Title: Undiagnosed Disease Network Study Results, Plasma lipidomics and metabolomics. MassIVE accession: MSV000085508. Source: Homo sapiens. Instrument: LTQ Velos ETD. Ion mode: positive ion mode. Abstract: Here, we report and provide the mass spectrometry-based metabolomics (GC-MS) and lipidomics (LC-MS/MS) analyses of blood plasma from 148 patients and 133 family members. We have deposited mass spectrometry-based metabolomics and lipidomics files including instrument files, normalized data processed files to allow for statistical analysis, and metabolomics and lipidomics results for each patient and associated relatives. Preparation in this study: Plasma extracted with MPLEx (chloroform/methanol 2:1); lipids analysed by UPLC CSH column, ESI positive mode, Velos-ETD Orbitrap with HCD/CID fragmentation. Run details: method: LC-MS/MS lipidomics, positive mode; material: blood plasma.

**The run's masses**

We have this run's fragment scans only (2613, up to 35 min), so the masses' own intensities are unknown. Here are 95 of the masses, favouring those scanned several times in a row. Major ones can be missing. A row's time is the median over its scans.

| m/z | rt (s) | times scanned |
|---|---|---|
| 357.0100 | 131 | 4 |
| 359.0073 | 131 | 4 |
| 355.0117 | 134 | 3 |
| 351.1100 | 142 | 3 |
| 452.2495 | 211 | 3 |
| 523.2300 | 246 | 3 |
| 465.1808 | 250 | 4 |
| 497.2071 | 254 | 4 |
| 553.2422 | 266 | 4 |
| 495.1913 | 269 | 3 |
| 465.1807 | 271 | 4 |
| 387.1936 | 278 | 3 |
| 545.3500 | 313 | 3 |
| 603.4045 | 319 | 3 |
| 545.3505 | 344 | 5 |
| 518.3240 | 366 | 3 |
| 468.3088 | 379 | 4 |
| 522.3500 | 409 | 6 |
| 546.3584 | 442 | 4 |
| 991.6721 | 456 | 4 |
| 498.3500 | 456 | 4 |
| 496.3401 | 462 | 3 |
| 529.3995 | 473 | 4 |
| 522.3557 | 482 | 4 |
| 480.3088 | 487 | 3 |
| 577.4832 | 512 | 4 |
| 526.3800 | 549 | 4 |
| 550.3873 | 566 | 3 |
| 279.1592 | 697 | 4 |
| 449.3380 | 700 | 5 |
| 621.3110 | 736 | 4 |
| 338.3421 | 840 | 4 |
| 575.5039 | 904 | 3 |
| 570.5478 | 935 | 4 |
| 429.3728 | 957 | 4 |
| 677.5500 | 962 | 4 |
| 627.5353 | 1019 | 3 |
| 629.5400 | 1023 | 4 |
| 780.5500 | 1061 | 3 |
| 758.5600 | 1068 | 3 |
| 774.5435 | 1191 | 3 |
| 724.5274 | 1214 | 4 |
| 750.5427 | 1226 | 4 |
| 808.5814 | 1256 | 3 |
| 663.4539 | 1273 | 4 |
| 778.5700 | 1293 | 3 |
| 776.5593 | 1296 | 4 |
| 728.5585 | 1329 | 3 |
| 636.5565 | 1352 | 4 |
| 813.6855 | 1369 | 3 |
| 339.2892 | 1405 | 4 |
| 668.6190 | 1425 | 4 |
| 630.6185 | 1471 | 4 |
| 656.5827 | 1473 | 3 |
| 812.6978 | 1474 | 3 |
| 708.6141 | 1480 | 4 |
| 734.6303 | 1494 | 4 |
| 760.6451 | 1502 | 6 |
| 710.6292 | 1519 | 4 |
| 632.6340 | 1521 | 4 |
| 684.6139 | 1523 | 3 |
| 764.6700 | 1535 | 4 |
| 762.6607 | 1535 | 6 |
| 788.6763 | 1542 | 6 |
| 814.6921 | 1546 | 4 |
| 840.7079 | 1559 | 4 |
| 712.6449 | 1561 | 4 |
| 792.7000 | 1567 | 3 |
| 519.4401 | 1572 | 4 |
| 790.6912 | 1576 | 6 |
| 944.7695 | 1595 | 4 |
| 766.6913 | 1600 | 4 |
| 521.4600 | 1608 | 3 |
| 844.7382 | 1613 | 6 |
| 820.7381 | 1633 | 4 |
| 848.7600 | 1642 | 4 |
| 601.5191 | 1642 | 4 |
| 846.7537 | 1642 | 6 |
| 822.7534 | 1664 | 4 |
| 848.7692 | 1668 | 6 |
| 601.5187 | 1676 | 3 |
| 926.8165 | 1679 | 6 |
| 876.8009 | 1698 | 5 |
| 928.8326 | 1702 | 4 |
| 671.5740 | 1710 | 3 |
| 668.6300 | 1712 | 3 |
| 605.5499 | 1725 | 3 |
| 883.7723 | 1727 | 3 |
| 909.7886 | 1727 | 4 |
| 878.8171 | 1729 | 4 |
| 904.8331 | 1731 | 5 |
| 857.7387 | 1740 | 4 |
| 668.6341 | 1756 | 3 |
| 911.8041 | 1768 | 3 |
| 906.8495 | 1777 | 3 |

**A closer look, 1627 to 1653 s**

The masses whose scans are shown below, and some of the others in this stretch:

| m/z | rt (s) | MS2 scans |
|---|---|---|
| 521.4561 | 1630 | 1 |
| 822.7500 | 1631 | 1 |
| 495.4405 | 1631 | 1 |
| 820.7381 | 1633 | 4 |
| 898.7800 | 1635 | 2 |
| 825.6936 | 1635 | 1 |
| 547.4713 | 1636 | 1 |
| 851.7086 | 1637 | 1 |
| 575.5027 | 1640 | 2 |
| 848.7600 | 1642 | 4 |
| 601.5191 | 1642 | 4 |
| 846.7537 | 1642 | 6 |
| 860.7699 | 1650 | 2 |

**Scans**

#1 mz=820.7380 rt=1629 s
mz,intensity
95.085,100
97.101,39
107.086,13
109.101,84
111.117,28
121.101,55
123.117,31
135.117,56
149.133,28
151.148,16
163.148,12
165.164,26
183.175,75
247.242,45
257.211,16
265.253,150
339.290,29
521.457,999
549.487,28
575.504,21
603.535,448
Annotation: [M+NH4]+ of TG 48:2, C51H94O6 (rule-based lipid annotation).
Peaks:
603.535 C39H71O4+
521.457 C33H61O4+
265.253 C18H33O+
247.242 C18H31+
183.175 C12H23O+
135.117 C10H15+
121.101 C9H13+
109.101 C8H13+
95.085 C7H11+

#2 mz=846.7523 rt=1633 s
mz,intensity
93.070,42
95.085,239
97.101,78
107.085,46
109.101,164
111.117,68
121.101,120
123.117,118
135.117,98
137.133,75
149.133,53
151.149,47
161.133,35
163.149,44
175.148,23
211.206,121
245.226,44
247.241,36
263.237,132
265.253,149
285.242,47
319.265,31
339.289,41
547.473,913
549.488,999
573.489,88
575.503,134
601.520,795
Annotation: triacylglycerol; TG 50:3; C53H96O6; [M+NH4]+.
Peaks:
601.520 C39H69O4+
575.503 C37H67O4+
573.489 C37H65O4+
549.488 C35H65O4+
547.473 C35H63O4+
339.289 C21H39O3+
285.242 C17H33O3+
265.253 C18H33O+
263.237 C18H31O+
245.226 C18H29+
211.206 C14H27O+
163.149 C12H19+
151.149 C11H19+
149.133 C11H17+
137.133 C10H17+
135.117 C10H15+
123.117 C9H15+
121.101 C9H13+
111.117 C8H15+
109.101 C8H13+
107.085 C8H11+
97.101 C7H13+
95.085 C7H11+
93.070 C7H9+

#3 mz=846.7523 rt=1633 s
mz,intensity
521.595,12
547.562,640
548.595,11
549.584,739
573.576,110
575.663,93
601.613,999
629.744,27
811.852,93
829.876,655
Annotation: Best ion formula, uncertain: C53H100NO6+. This scan alone may not settle the call.

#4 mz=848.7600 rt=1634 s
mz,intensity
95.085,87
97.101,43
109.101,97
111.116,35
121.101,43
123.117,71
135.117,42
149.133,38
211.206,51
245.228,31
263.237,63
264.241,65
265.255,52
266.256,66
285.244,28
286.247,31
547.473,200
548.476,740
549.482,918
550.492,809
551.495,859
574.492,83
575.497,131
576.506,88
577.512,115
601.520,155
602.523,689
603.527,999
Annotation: The ion is C53H100NO6+. What was isolated is the M+2 isotope of that ion.

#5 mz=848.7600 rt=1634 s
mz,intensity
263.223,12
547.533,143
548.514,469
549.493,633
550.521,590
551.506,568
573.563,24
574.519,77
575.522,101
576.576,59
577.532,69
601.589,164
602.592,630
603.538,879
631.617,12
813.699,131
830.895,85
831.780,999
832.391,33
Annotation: Best ion formula, uncertain: C53H100NO6+. What was isolated is the M+2 isotope of that ion.

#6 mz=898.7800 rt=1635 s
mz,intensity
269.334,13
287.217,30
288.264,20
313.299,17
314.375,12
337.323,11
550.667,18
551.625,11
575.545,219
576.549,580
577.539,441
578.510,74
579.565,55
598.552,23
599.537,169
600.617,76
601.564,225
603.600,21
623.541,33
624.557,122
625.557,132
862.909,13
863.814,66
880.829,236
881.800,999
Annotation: Best ion formula, uncertain: C57H104NO6+. This scan alone may not settle the call.

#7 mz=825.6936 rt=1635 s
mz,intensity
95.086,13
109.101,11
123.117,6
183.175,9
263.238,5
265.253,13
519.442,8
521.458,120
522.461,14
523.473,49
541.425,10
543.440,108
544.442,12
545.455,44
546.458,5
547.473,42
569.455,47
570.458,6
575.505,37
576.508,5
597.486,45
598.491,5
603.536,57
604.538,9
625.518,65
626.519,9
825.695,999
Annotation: Elutes with scan 1, and together they fit one molecule, C51H94O6, as [M+NH4]+ there and [M+Na]+ here. That would make the ion C51H94NaO6+.
Peaks:
825.695 C51H94NaO6+ (precursor)
625.518 C39H70NaO4+
597.486 C37H66NaO4+
569.455 C35H62NaO4+
541.425 C33H58NaO4+
523.473 C33H63O4+
521.458 C33H61O4+
265.253 C18H33O+
263.238 C18H31O+
183.175 C12H23O+
123.117 C9H15+
109.101 C8H13+
95.086 C7H11+

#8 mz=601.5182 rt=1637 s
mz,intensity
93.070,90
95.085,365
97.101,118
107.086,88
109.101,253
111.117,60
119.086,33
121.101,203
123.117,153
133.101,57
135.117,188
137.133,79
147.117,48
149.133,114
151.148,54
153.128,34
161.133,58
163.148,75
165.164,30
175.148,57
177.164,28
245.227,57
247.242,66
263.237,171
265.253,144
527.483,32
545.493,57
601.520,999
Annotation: Ion C39H69O4+, likely [M+H-H2O]+ of C39H70O5; structure open.
Peaks:
601.520 C39H69O4+ (precursor)
545.493 C36H65O3+ loss of C3H4O
527.483 C36H63O2+ loss of C3H6O2
265.253 C18H33O+
263.237 C18H31O+
247.242 C18H31+
245.227 C18H29+
177.164 C13H21+
175.148 C13H19+
165.164 C12H21+
163.148 C12H19+
161.133 C12H17+
153.128 C10H17O+
151.148 C11H19+
149.133 C11H17+
147.117 C11H15+
137.133 C10H17+
135.117 C10H15+
133.101 C10H13+
123.117 C9H15+
121.101 C9H13+
119.086 C9H11+
111.117 C8H15+
109.101 C8H13+
107.086 C8H11+
97.101 C7H13+
95.085 C7H11+
93.070 C7H9+

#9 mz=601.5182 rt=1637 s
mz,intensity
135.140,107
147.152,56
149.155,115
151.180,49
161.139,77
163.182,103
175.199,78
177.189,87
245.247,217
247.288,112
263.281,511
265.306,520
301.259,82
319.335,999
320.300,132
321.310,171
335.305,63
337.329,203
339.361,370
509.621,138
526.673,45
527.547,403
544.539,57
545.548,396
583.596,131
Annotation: Best ion formula, uncertain: C39H69O4+. This scan alone may not settle the call.

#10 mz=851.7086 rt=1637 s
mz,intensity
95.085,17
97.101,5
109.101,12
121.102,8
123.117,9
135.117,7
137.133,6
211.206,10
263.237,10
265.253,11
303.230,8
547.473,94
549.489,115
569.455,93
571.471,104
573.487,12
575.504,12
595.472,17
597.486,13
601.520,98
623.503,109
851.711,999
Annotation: Elutes with scan 2, and the two masses fit one molecule, C53H96O6, as [M+NH4]+ there and [M+Na]+ here. So this ion is probably C53H96NaO6+.
Peaks:
851.711 C53H96NaO6+ (precursor)
623.503 C39H68NaO4+
595.472 C37H64NaO4+
303.230 C18H32NaO2+
265.253 C18H33O+
263.237 C18H31O+
211.206 C14H27O+
137.133 C10H17+
135.117 C10H15+
123.117 C9H15+
121.102 C9H13+
109.101 C8H13+
97.101 C7H13+
95.085 C7H11+

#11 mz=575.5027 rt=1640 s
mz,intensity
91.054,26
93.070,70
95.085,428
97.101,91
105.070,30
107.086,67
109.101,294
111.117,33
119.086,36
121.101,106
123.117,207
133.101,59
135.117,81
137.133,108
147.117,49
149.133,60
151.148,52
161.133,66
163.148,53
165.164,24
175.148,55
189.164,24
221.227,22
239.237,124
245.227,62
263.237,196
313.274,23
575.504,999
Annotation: Ion C37H67O4+, likely [M+H-H2O]+ of C37H68O5; structure open.
Peaks:
575.504 C37H67O4+ (precursor)
313.274 C19H37O3+
263.237 C18H31O+
245.227 C18H29+
239.237 C16H31O+
221.227 C16H29+
189.164 C14H21+
175.148 C13H19+
165.164 C12H21+
163.148 C12H19+
161.133 C12H17+
151.148 C11H19+
149.133 C11H17+
147.117 C11H15+
137.133 C10H17+
135.117 C10H15+
133.101 C10H13+
123.117 C9H15+
121.101 C9H13+
119.086 C9H11+
111.117 C8H15+
109.101 C8H13+
107.086 C8H11+
105.070 C8H9+
97.101 C7H13+
95.085 C7H11+
93.070 C7H9+
91.054 C7H7+

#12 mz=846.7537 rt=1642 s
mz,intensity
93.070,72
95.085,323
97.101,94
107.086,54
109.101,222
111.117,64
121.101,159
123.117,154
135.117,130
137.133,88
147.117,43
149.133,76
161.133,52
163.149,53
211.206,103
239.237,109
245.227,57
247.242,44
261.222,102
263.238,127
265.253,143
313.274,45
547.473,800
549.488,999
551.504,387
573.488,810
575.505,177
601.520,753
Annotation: Lipid: TG 50:3 (C53H96O6, [M+NH4]+).
Peaks:
601.520 C39H69O4+
575.505 C37H67O4+
573.488 C37H65O4+
551.504 C35H67O4+
549.488 C35H65O4+
547.473 C35H63O4+
313.274 C19H37O3+
265.253 C18H33O+
263.238 C18H31O+
261.222 C18H29O+
247.242 C18H31+
245.227 C18H29+
239.237 C16H31O+
211.206 C14H27O+
163.149 C12H19+
161.133 C12H17+
149.133 C11H17+
147.117 C11H15+
137.133 C10H17+
135.117 C10H15+
123.117 C9H15+
121.101 C9H13+
111.117 C8H15+
109.101 C8H13+
107.086 C8H11+
97.101 C7H13+
95.085 C7H11+
93.070 C7H9+

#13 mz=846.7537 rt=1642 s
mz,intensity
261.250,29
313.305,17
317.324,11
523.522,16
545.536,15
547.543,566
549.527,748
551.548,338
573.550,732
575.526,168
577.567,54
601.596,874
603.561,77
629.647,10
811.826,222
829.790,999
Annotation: The ion is C53H100NO6+. This scan alone may not settle the call.
Peaks:
601.596 C41H77O2+
575.526 C34H71O6+
573.550 C38H71NO2+•
549.527 C36H69O3+
547.543 C37H71O2+

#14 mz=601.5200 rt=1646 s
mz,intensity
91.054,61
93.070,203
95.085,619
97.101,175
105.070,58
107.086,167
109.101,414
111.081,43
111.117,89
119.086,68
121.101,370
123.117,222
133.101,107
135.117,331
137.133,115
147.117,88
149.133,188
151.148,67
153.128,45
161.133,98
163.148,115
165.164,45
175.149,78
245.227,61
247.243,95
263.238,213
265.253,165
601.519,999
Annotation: Ion C39H69O4+, likely [M+H-H2O]+ of C39H70O5; structure open.
Peaks:
601.519 C39H69O4+ (precursor)
265.253 C18H33O+
263.238 C18H31O+
247.243 C18H31+
245.227 C18H29+
175.149 C13H19+
165.164 C12H21+
163.148 C12H19+
161.133 C12H17+
153.128 C10H17O+
151.148 C11H19+
149.133 C11H17+
147.117 C11H15+
137.133 C10H17+
135.117 C10H15+
133.101 C10H13+
123.117 C9H15+
121.101 C9H13+
119.086 C9H11+
111.117 C8H15+
111.081 C7H11O+
109.101 C8H13+
107.086 C8H11+
105.070 C8H9+
97.101 C7H13+
95.085 C7H11+
93.070 C7H9+
91.054 C7H7+

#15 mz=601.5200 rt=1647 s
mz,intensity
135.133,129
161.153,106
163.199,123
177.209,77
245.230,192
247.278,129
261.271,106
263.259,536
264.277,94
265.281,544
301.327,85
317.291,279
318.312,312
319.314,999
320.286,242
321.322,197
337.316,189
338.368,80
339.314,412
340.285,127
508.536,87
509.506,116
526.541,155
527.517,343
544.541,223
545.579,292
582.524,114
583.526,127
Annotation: Best ion formula, uncertain: C39H69O4+. This scan alone may not settle the call.

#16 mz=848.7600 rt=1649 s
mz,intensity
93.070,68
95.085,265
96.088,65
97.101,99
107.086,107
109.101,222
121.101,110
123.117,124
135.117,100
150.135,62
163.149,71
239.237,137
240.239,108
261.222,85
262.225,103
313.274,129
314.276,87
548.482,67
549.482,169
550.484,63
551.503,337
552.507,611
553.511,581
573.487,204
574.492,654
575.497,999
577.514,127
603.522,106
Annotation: The ion is C53H100NO6+. What was isolated is the M+2 isotope of that ion.

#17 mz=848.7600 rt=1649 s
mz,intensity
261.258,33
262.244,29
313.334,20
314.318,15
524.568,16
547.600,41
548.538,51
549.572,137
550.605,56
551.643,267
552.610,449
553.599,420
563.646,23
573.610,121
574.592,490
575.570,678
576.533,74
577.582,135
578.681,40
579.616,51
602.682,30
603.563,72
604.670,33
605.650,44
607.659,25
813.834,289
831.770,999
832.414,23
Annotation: Best ion formula, uncertain: C53H100NO6+. What was isolated is the M+2 isotope of that ion.

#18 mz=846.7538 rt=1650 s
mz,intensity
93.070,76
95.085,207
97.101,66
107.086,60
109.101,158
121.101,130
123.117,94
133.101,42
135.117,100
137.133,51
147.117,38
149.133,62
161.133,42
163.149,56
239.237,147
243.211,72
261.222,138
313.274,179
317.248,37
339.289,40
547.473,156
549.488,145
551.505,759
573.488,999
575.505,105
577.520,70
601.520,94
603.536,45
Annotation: Level 3: TG 50:3 | C53H96O6 | [M+NH4]+. Only the total of carbons and double bonds is known.
Peaks:
603.536 C39H71O4+
601.520 C39H69O4+
577.520 C37H69O4+
575.505 C37H67O4+
573.488 C37H65O4+
551.505 C35H67O4+
549.488 C35H65O4+
547.473 C35H63O4+
339.289 C21H39O3+
313.274 C19H37O3+
261.222 C18H29O+
243.211 C18H27+
239.237 C16H31O+
163.149 C12H19+
161.133 C12H17+
149.133 C11H17+
137.133 C10H17+
135.117 C10H15+
133.101 C10H13+
123.117 C9H15+
121.101 C9H13+
109.101 C8H13+
107.086 C8H11+
97.101 C7H13+
95.085 C7H11+
93.070 C7H9+

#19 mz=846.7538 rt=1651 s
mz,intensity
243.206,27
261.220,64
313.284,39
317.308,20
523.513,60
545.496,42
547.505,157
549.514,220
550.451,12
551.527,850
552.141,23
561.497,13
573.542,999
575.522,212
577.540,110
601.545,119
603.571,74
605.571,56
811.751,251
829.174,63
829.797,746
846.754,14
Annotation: Best ion formula, uncertain: C53H100NO6+.

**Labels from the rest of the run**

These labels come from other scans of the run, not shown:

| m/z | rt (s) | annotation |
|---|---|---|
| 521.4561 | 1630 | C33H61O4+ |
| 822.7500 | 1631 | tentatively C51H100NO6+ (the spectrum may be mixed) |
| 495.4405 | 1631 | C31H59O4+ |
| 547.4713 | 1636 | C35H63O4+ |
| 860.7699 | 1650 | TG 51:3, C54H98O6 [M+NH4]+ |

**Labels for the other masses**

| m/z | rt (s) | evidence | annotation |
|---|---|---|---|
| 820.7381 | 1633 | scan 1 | TG 48:2, C51H94O6 [M+NH4]+ |
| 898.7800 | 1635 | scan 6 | tentatively C57H104NO6+ |
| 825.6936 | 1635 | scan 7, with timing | probably [M+Na]+ of the molecule that gives 820.7381 (TG 48:2) |
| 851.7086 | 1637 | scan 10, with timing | probably [M+Na]+ of the molecule that gives 846.7537 (TG 50:3) |
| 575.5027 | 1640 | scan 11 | probably C37H68O5 [M+H-H2O]+ |
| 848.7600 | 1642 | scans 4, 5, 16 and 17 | perhaps an isotope peak of C53H100NO6+ |
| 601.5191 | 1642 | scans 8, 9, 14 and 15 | probably C39H70O5 [M+H-H2O]+ |
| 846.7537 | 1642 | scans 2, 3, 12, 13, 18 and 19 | TG 50:3, C53H96O6 [M+NH4]+ |

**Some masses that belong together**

- At 1633 s, 2 masses probably come from one molecule, TG 48:2 (C51H94O6): 820.7381 [M+NH4]+ and 825.6936 [M+Na]+.
- At 1642 s, 2 masses probably come from one molecule, TG 50:3 (C53H96O6): 846.7537 [M+NH4]+ and 851.7086 [M+Na]+.